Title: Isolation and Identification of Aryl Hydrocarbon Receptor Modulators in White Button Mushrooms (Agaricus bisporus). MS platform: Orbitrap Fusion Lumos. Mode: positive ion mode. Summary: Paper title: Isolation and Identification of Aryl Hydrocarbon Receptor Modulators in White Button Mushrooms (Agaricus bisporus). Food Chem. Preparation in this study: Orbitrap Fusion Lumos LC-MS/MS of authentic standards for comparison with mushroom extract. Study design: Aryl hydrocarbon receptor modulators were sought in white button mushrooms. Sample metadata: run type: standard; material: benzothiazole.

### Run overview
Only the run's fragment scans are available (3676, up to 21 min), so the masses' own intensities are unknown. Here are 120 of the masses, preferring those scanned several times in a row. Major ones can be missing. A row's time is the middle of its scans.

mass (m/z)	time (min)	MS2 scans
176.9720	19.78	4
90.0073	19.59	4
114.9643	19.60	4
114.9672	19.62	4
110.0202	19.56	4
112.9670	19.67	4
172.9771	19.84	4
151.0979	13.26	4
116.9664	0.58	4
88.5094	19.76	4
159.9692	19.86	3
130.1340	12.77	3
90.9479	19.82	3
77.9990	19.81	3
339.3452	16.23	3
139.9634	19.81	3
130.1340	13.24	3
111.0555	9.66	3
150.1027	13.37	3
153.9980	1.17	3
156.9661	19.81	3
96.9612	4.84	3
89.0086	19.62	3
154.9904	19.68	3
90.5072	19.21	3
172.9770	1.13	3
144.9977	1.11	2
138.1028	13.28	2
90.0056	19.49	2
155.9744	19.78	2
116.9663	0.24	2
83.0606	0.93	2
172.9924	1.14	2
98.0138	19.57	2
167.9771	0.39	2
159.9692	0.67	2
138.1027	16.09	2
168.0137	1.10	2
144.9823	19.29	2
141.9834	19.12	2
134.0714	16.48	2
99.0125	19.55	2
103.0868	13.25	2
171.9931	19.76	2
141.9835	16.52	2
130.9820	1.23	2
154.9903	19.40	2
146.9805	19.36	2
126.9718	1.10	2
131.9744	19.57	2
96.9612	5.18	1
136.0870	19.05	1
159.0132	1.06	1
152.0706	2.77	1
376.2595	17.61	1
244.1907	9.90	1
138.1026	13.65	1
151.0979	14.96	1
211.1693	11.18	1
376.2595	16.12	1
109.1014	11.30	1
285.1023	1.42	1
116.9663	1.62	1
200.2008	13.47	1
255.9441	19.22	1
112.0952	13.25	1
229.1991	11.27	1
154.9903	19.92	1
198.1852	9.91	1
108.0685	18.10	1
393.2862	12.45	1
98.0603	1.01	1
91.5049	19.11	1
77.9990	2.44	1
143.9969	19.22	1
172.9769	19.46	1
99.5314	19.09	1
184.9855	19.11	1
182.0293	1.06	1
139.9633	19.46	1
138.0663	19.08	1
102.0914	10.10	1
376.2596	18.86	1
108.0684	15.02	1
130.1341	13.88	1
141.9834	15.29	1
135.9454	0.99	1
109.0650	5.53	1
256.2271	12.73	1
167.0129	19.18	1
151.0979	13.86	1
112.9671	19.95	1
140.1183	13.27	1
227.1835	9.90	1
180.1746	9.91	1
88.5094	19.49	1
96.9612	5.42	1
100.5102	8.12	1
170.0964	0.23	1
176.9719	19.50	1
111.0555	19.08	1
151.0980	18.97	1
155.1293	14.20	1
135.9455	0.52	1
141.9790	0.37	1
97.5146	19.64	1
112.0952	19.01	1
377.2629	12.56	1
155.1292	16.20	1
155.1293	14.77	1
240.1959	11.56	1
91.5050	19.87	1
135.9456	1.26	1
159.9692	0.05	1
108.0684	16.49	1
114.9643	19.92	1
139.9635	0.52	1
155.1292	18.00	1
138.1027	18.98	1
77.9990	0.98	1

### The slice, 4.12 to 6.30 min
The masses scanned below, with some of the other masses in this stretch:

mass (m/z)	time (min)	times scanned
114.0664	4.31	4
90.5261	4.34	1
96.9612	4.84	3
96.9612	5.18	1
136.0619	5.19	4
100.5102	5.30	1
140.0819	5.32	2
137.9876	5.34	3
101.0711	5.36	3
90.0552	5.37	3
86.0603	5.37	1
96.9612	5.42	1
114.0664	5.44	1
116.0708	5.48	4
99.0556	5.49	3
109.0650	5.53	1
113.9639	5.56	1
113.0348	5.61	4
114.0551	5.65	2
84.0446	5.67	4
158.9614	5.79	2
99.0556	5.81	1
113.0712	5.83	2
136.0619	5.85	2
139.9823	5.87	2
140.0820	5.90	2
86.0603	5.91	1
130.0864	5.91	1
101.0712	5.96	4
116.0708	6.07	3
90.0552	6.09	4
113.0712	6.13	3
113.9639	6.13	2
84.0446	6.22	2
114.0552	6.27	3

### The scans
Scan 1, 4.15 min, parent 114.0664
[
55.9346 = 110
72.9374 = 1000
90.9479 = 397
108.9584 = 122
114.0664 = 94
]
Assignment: Ion formula probably C4H8N3O+. A better scan would help confirm this. Some main peaks are unassigned, so the spectrum may be mixed.

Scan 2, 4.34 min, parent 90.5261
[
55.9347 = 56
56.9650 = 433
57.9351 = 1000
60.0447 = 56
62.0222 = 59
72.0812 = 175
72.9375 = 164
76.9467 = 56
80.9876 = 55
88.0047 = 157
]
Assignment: No annotation.

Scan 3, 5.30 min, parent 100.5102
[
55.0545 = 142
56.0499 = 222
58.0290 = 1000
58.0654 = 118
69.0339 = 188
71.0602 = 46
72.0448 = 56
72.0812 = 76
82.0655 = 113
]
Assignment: Unassigned.

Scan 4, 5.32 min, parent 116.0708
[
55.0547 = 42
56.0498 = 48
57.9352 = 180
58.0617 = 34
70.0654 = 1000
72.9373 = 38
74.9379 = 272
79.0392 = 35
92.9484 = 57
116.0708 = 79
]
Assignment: Likely Proline, O=C(O)C1CCCN1 (C5H9NO2, [M+H]+). Confidence 0.84. Likely class: Carboxylic acids and derivatives. A better scan would help confirm this.
Possible structures for C5H9NO2 [M+H]+ (probability):
  0.84 Proline, O=C(O)C1CCCN1
  0.16 other
Assigned peaks:
  55.0547 = C4H7+ loss of CH3NO2
  56.0498 = C3H6N+ loss of C2H4O2
  70.0654 = C4H8N+ pyrrolinium (proline/pyrrolidine immonium)
  116.0708 = precursor

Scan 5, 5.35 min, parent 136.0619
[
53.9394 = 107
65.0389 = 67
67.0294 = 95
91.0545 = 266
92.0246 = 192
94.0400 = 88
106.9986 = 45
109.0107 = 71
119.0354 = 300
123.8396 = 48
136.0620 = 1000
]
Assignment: Mass differences fit NH3 to 119.0354. By mass alone: 119.0354 C5H3N4+, 94.0400 C4H4N3+, 92.0246 C4H2N3+, 91.0545 C7H7+, 67.0294 C3H3N2+, 65.0389 C5H5+. Often a marker: 91.0545 (benzyl or tropylium); isomers are possible.

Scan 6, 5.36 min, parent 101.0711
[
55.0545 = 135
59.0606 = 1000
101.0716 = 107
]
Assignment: Ion C4H9N2O+, likely [M+H]+ of C4H8N2O; structure open. Confidence 0.89.
Assigned peaks:
  59.0606 = C2H7N2+ loss of C2H2O
  101.0716 = precursor

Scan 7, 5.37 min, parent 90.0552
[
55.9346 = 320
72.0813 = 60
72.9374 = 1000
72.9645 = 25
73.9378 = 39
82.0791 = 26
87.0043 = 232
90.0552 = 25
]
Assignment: Ion formula probably C3H8NO2+. Some main peaks are unassigned, so the spectrum may be mixed.

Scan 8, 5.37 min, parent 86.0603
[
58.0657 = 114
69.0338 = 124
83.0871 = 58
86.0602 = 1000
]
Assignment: Ion formula probably C4H8NO+. Confidence 0.89.
Possible structures for C4H7NO [M+H]+ (probability):
  0.14 crotonoamide, CC=CC(N)=O
  0.07 Methacrylamide, C=C(C)C(N)=O
  0.05 3-ethenyloxiran-2-amine, C=CC1OC1N
  0.05 3-aminobut-3-en-2-one, C=C(N)C(C)=O
  0.69 other
Assigned peaks:
  58.0657 = C3H8N+ loss of CO
  69.0338 = C4H5O+ loss of NH3
  86.0602 = precursor

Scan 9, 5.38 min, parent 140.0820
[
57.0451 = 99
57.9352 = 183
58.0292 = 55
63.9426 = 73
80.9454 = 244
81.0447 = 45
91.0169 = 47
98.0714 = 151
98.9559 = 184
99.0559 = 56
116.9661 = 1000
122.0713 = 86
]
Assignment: Ion C6H10N3O+, likely [M+H]+ of C6H9N3O; structure open. Some main peaks are unassigned, so the spectrum may be mixed.

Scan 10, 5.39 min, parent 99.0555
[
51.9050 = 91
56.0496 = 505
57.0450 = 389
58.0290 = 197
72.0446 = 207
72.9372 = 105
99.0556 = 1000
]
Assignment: Ion formula probably C4H7N2O+. Confidence 0.80.
Assigned peaks:
  56.0496 = C3H6N+ loss of HNCO
  57.0450 = C2H5N2+ loss of C2H2O
  58.0290 = C2H4NO+ loss of C2H3N
  72.0446 = C3H6NO+ loss of HCN
  99.0556 = precursor

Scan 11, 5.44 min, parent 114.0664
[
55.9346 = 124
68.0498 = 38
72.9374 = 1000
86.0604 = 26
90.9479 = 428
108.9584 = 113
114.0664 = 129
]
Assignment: Ion formula probably C4H8N3O+. A better scan would help confirm this. Some main peaks are unassigned, so the spectrum may be mixed.

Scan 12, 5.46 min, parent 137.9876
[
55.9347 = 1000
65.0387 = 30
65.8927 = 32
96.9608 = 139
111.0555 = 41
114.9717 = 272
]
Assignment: Reads as inorganic or metal-containing ion. Confidence 0.80.

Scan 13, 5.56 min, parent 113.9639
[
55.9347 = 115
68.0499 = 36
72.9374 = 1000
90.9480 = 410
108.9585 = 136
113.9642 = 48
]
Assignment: Likely iron adduct ion: FeC2H4NO+. Confidence 0.97.

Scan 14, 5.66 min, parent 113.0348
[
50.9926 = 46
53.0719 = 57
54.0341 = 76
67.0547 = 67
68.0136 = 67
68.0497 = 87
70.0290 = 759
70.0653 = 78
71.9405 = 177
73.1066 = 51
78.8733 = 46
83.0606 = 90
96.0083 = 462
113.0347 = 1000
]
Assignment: Likely Uracil, O=c1cc[nH]c(=O)[nH]1 (C4H4N2O2, [M+H]+). Confidence 0.71. Likely class: Diazines.
Possible structures for C4H4N2O2 [M+H]+ (probability):
  0.71 Uracil, O=c1cc[nH]c(=O)[nH]1
  0.04 4-iminooxazin-3-one, N=c1cco[nH]c1=O
  0.25 other
Assigned peaks:
  54.0341 = C3H4N+ loss of CHNO2
  68.0136 = C3H2NO+ loss of CH3NO
  70.0290 = C3H4NO+ loss of HNCO
  96.0083 = C4H2NO2+ loss of NH3
  113.0347 = precursor

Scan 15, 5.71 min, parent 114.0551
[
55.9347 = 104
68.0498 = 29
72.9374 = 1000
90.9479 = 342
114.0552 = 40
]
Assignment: Ion formula probably C5H8NO2+. Some main peaks are unassigned, so the spectrum may be mixed.

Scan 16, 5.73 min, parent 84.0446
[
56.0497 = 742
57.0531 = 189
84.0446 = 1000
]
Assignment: Ion formula probably C4H6NO+. A better scan would help confirm this. Confidence 0.84.
Assigned peaks:
  56.0497 = C3H6N+ loss of CO
  84.0446 = precursor

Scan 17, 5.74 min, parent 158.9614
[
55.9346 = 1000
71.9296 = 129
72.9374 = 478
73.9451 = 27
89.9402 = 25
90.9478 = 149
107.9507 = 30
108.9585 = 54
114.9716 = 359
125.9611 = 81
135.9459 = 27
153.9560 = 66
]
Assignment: Reads as salt cluster ion. Confidence 0.80.

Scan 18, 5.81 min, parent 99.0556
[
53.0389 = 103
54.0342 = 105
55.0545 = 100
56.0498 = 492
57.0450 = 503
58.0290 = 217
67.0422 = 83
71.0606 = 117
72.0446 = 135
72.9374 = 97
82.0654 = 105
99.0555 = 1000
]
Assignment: Ion formula probably C4H7N2O+. Confidence 0.80.
Assigned peaks:
  54.0342 = C3H4N+ loss of CH3NO
  56.0498 = C3H6N+ loss of HNCO
  57.0450 = C2H5N2+ loss of C2H2O
  58.0290 = C2H4NO+ loss of C2H3N
  71.0606 = C3H7N2+ loss of CO
  72.0446 = C3H6NO+ loss of HCN
  99.0555 = precursor

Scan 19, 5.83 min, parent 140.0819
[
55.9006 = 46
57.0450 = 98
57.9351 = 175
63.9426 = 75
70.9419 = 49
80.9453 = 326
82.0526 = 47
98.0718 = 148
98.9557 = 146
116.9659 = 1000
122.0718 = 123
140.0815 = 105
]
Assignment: Ion C6H10N3O+, likely [M+H]+ of C6H9N3O; structure open. Some main peaks are unassigned, so the spectrum may be mixed.

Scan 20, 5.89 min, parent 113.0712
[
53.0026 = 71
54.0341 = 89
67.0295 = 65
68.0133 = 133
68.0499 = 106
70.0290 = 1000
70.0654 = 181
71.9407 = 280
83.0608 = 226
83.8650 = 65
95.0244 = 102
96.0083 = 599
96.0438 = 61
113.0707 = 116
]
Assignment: Ion formula probably C5H9N2O+. Confidence 0.71.
Assigned peaks:
  53.0026 = C3HO+ loss of C2H8N2
  54.0341 = C3H4N+ loss of C2H5NO
  67.0295 = C3H3N2+ loss of C2H6O
  68.0133 = C3H2NO+ loss of C2H7N
  68.0499 = C4H6N+ loss of CH3NO
  70.0290 = C3H4NO+ loss of C2H5N
  70.0654 = C4H8N+ loss of HNCO
  83.0608 = C4H7N2+ loss of CH2O
  96.0438 = C5H6NO+ loss of NH3
  113.0707 = precursor

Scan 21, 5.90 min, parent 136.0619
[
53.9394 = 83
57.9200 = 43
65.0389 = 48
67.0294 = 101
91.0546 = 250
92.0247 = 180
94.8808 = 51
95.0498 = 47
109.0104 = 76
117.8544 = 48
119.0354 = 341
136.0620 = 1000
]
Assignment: Mass differences fit NH3 to 119.0354. By mass alone: 119.0354 C5H3N4+, 95.0498 C6H7O+, 92.0247 C4H2N3+, 91.0546 C7H7+, 67.0294 C3H3N2+, 65.0389 C5H5+. Often a marker: 91.0546 (benzyl or tropylium); isomers are possible.

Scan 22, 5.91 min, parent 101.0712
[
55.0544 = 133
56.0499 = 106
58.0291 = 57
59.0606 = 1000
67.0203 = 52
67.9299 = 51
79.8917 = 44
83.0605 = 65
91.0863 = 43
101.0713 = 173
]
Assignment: Ion C4H9N2O+, likely [M+H]+ of C4H8N2O; structure open. Confidence 0.77. Likely class: Carboxylic acids and derivatives.
Possible structures for C4H8N2O [M+H]+ (probability):
  0.19 N-(1-aminoethylidene)acetamide, CC(=O)N=C(C)N
  0.05 N-(methyliminomethyl)acetamide, CN=CNC(C)=O
  0.76 other
Assigned peaks:
  56.0499 = C3H6N+ loss of CH3NO
  58.0291 = C2H4NO+ loss of C2H5N
  59.0606 = C2H7N2+ loss of C2H2O
  83.0605 = C4H7N2+ loss of H2O
  101.0713 = precursor

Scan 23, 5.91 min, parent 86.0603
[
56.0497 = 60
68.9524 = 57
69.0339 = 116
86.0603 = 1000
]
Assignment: Ion formula probably C4H8NO+. Confidence 0.89.
Possible structures for C4H7NO [M+H]+ (probability):
  0.08 2-aminocyclobutan-1-one, NC1CCC1=O
  0.04 3-methyl-2H-oxet-2-amine, CC1=COC1N
  0.04 2-(aminomethyl)prop-2-enal, C=C(C=O)CN
  0.03 3-methylazetidin-2-one, CC1CNC1=O
  0.81 other
Assigned peaks:
  56.0497 = C3H6N+ loss of CH2O
  69.0339 = C4H5O+ loss of NH3
  86.0603 = precursor

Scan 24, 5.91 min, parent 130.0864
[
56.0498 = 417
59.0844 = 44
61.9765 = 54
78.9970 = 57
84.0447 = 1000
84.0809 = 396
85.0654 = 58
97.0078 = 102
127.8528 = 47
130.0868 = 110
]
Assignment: Tentatively Pipecolic acid, O=C(O)C1CCCCN1 (C6H11NO2, [M+H]+). Confidence 0.66. Likely class: Carboxylic acids and derivatives.
Possible structures for C6H11NO2 [M+H]+ (probability):
  0.66 Pipecolic acid, O=C(O)C1CCCCN1
  0.34 other
Assigned peaks:
  56.0498 = C3H6N+ loss of C3H6O2
  84.0447 = C4H6NO+ loss of C2H6O
  84.0809 = C5H10N+ loss of CH2O2
  85.0654 = C5H9O+ loss of CH3NO
  130.0868 = precursor

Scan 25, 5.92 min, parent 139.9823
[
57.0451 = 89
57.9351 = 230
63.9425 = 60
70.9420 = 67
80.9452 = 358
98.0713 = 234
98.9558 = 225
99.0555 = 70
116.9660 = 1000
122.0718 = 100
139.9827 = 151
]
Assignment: Reads as inorganic or metal-containing ion. Confidence 0.80.

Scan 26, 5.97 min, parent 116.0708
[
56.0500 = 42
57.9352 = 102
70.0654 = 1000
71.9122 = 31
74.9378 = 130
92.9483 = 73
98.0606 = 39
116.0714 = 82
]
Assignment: Likely Proline, O=C(O)C1CCCN1 or a close isomer (C5H9NO2, [M+H]+). Confidence 0.76. Likely class: Carboxylic acids and derivatives.
Possible structures for C5H9NO2 [M+H]+ (probability):
  0.38 Proline, O=C(O)C1CCCN1
  0.03 2-(prop-1-enylamino)acetic acid, CC=CNCC(=O)O
  0.59 other
Assigned peaks:
  56.0500 = C3H6N+ loss of C2H4O2
  70.0654 = C4H8N+ loss of CH2O2
  116.0714 = precursor

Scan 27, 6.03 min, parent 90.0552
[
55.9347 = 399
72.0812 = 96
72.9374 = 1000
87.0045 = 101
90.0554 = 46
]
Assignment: Ion formula probably C3H8NO2+. Some main peaks are unassigned, so the spectrum may be mixed.

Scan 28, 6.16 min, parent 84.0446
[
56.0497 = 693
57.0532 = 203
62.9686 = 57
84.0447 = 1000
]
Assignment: Ion formula probably C4H6NO+. A better scan would help confirm this. Confidence 0.73.
Assigned peaks:
  56.0497 = C3H6N+ loss of CO
  84.0447 = precursor

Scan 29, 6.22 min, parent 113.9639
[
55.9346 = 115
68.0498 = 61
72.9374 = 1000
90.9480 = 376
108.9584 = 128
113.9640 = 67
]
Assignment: Likely iron adduct ion: FeC2H4NO+. Confidence 0.97.

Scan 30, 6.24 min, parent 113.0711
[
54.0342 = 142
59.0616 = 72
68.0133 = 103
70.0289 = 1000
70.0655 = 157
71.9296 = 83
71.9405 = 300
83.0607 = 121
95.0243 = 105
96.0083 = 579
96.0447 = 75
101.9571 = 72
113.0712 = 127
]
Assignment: Ion formula probably C5H9N2O+. Confidence 0.71.
Assigned peaks:
  54.0342 = C3H4N+ loss of C2H5NO
  68.0133 = C3H2NO+ loss of C2H7N
  70.0289 = C3H4NO+ loss of C2H5N
  70.0655 = C4H8N+ loss of HNCO
  83.0607 = C4H7N2+ loss of CH2O
  96.0447 = C5H6NO+ loss of NH3
  113.0712 = precursor

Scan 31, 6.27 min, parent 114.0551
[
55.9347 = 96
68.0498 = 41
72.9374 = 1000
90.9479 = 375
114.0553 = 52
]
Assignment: Ion formula probably C5H8NO2+. Some main peaks are unassigned, so the spectrum may be mixed.

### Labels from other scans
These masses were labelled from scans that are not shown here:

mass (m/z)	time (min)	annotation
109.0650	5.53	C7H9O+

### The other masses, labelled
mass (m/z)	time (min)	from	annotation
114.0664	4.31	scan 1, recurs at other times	tentatively C4H8N3O+ (the spectrum may be mixed) (perhaps background, or a peak's tail)
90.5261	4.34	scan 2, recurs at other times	unknown (perhaps background, or a peak's tail)
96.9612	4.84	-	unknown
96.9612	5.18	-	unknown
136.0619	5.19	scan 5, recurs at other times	unknown (perhaps background, or a peak's tail)
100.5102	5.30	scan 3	unknown
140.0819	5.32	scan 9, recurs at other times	probably C6H9N3O [M+H]+ (the spectrum may be mixed) (perhaps background, or a peak's tail)
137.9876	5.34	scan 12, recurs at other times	probably an inorganic or metal-containing ion (perhaps background, or a peak's tail)
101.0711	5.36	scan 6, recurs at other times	probably C4H8N2O [M+H]+ (perhaps background, or a peak's tail)
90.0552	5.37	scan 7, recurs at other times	tentatively C3H8NO2+ (the spectrum may be mixed) (perhaps background, or a peak's tail)
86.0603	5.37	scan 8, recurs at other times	tentatively C4H8NO+ (perhaps background, or a peak's tail)
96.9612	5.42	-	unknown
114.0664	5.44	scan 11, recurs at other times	tentatively C4H8N3O+ (the spectrum may be mixed) (perhaps background, or a peak's tail)
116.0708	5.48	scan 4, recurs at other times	likely Proline, C5H9NO2 [M+H]+ (perhaps background, or a peak's tail)
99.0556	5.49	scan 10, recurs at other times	tentatively C4H7N2O+ (perhaps background, or a peak's tail)
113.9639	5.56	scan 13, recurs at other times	probably an iron adduct ion (perhaps background, or a peak's tail)
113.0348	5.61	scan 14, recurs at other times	likely Uracil, C4H4N2O2 [M+H]+ (perhaps background, or a peak's tail)
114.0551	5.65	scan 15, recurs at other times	tentatively C5H8NO2+ (the spectrum may be mixed) (perhaps background, or a peak's tail)
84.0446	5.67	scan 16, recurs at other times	tentatively C4H6NO+ (perhaps background, or a peak's tail)
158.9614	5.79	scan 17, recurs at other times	probably a salt cluster ion (perhaps background, or a peak's tail)
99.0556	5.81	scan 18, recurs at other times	tentatively C4H7N2O+ (perhaps background, or a peak's tail)
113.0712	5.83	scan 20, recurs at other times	tentatively C5H9N2O+ (perhaps background, or a peak's tail)
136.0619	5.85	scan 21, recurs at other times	unknown (perhaps background, or a peak's tail)
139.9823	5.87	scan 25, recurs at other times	probably an inorganic or metal-containing ion (perhaps background, or a peak's tail)
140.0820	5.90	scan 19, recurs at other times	probably C6H9N3O [M+H]+ (the spectrum may be mixed) (perhaps background, or a peak's tail)
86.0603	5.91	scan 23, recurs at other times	tentatively C4H8NO+ (perhaps background, or a peak's tail)
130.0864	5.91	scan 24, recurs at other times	tentatively Pipecolic acid, C6H11NO2 [M+H]+ (perhaps background, or a peak's tail)
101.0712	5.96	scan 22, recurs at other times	probably C4H8N2O [M+H]+ (perhaps background, or a peak's tail)
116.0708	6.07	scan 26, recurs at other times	likely Proline or an isomer, C5H9NO2 [M+H]+ (perhaps background, or a peak's tail)
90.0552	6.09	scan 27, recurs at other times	tentatively C3H8NO2+ (the spectrum may be mixed) (perhaps background, or a peak's tail)
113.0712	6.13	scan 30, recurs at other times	tentatively C5H9N2O+ (perhaps background, or a peak's tail)
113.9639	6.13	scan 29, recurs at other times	probably an iron adduct ion (perhaps background, or a peak's tail)
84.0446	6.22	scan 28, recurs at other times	tentatively C4H6NO+ (perhaps background, or a peak's tail)
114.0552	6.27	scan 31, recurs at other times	tentatively C5H8NO2+ (the spectrum may be mixed) (perhaps background, or a peak's tail)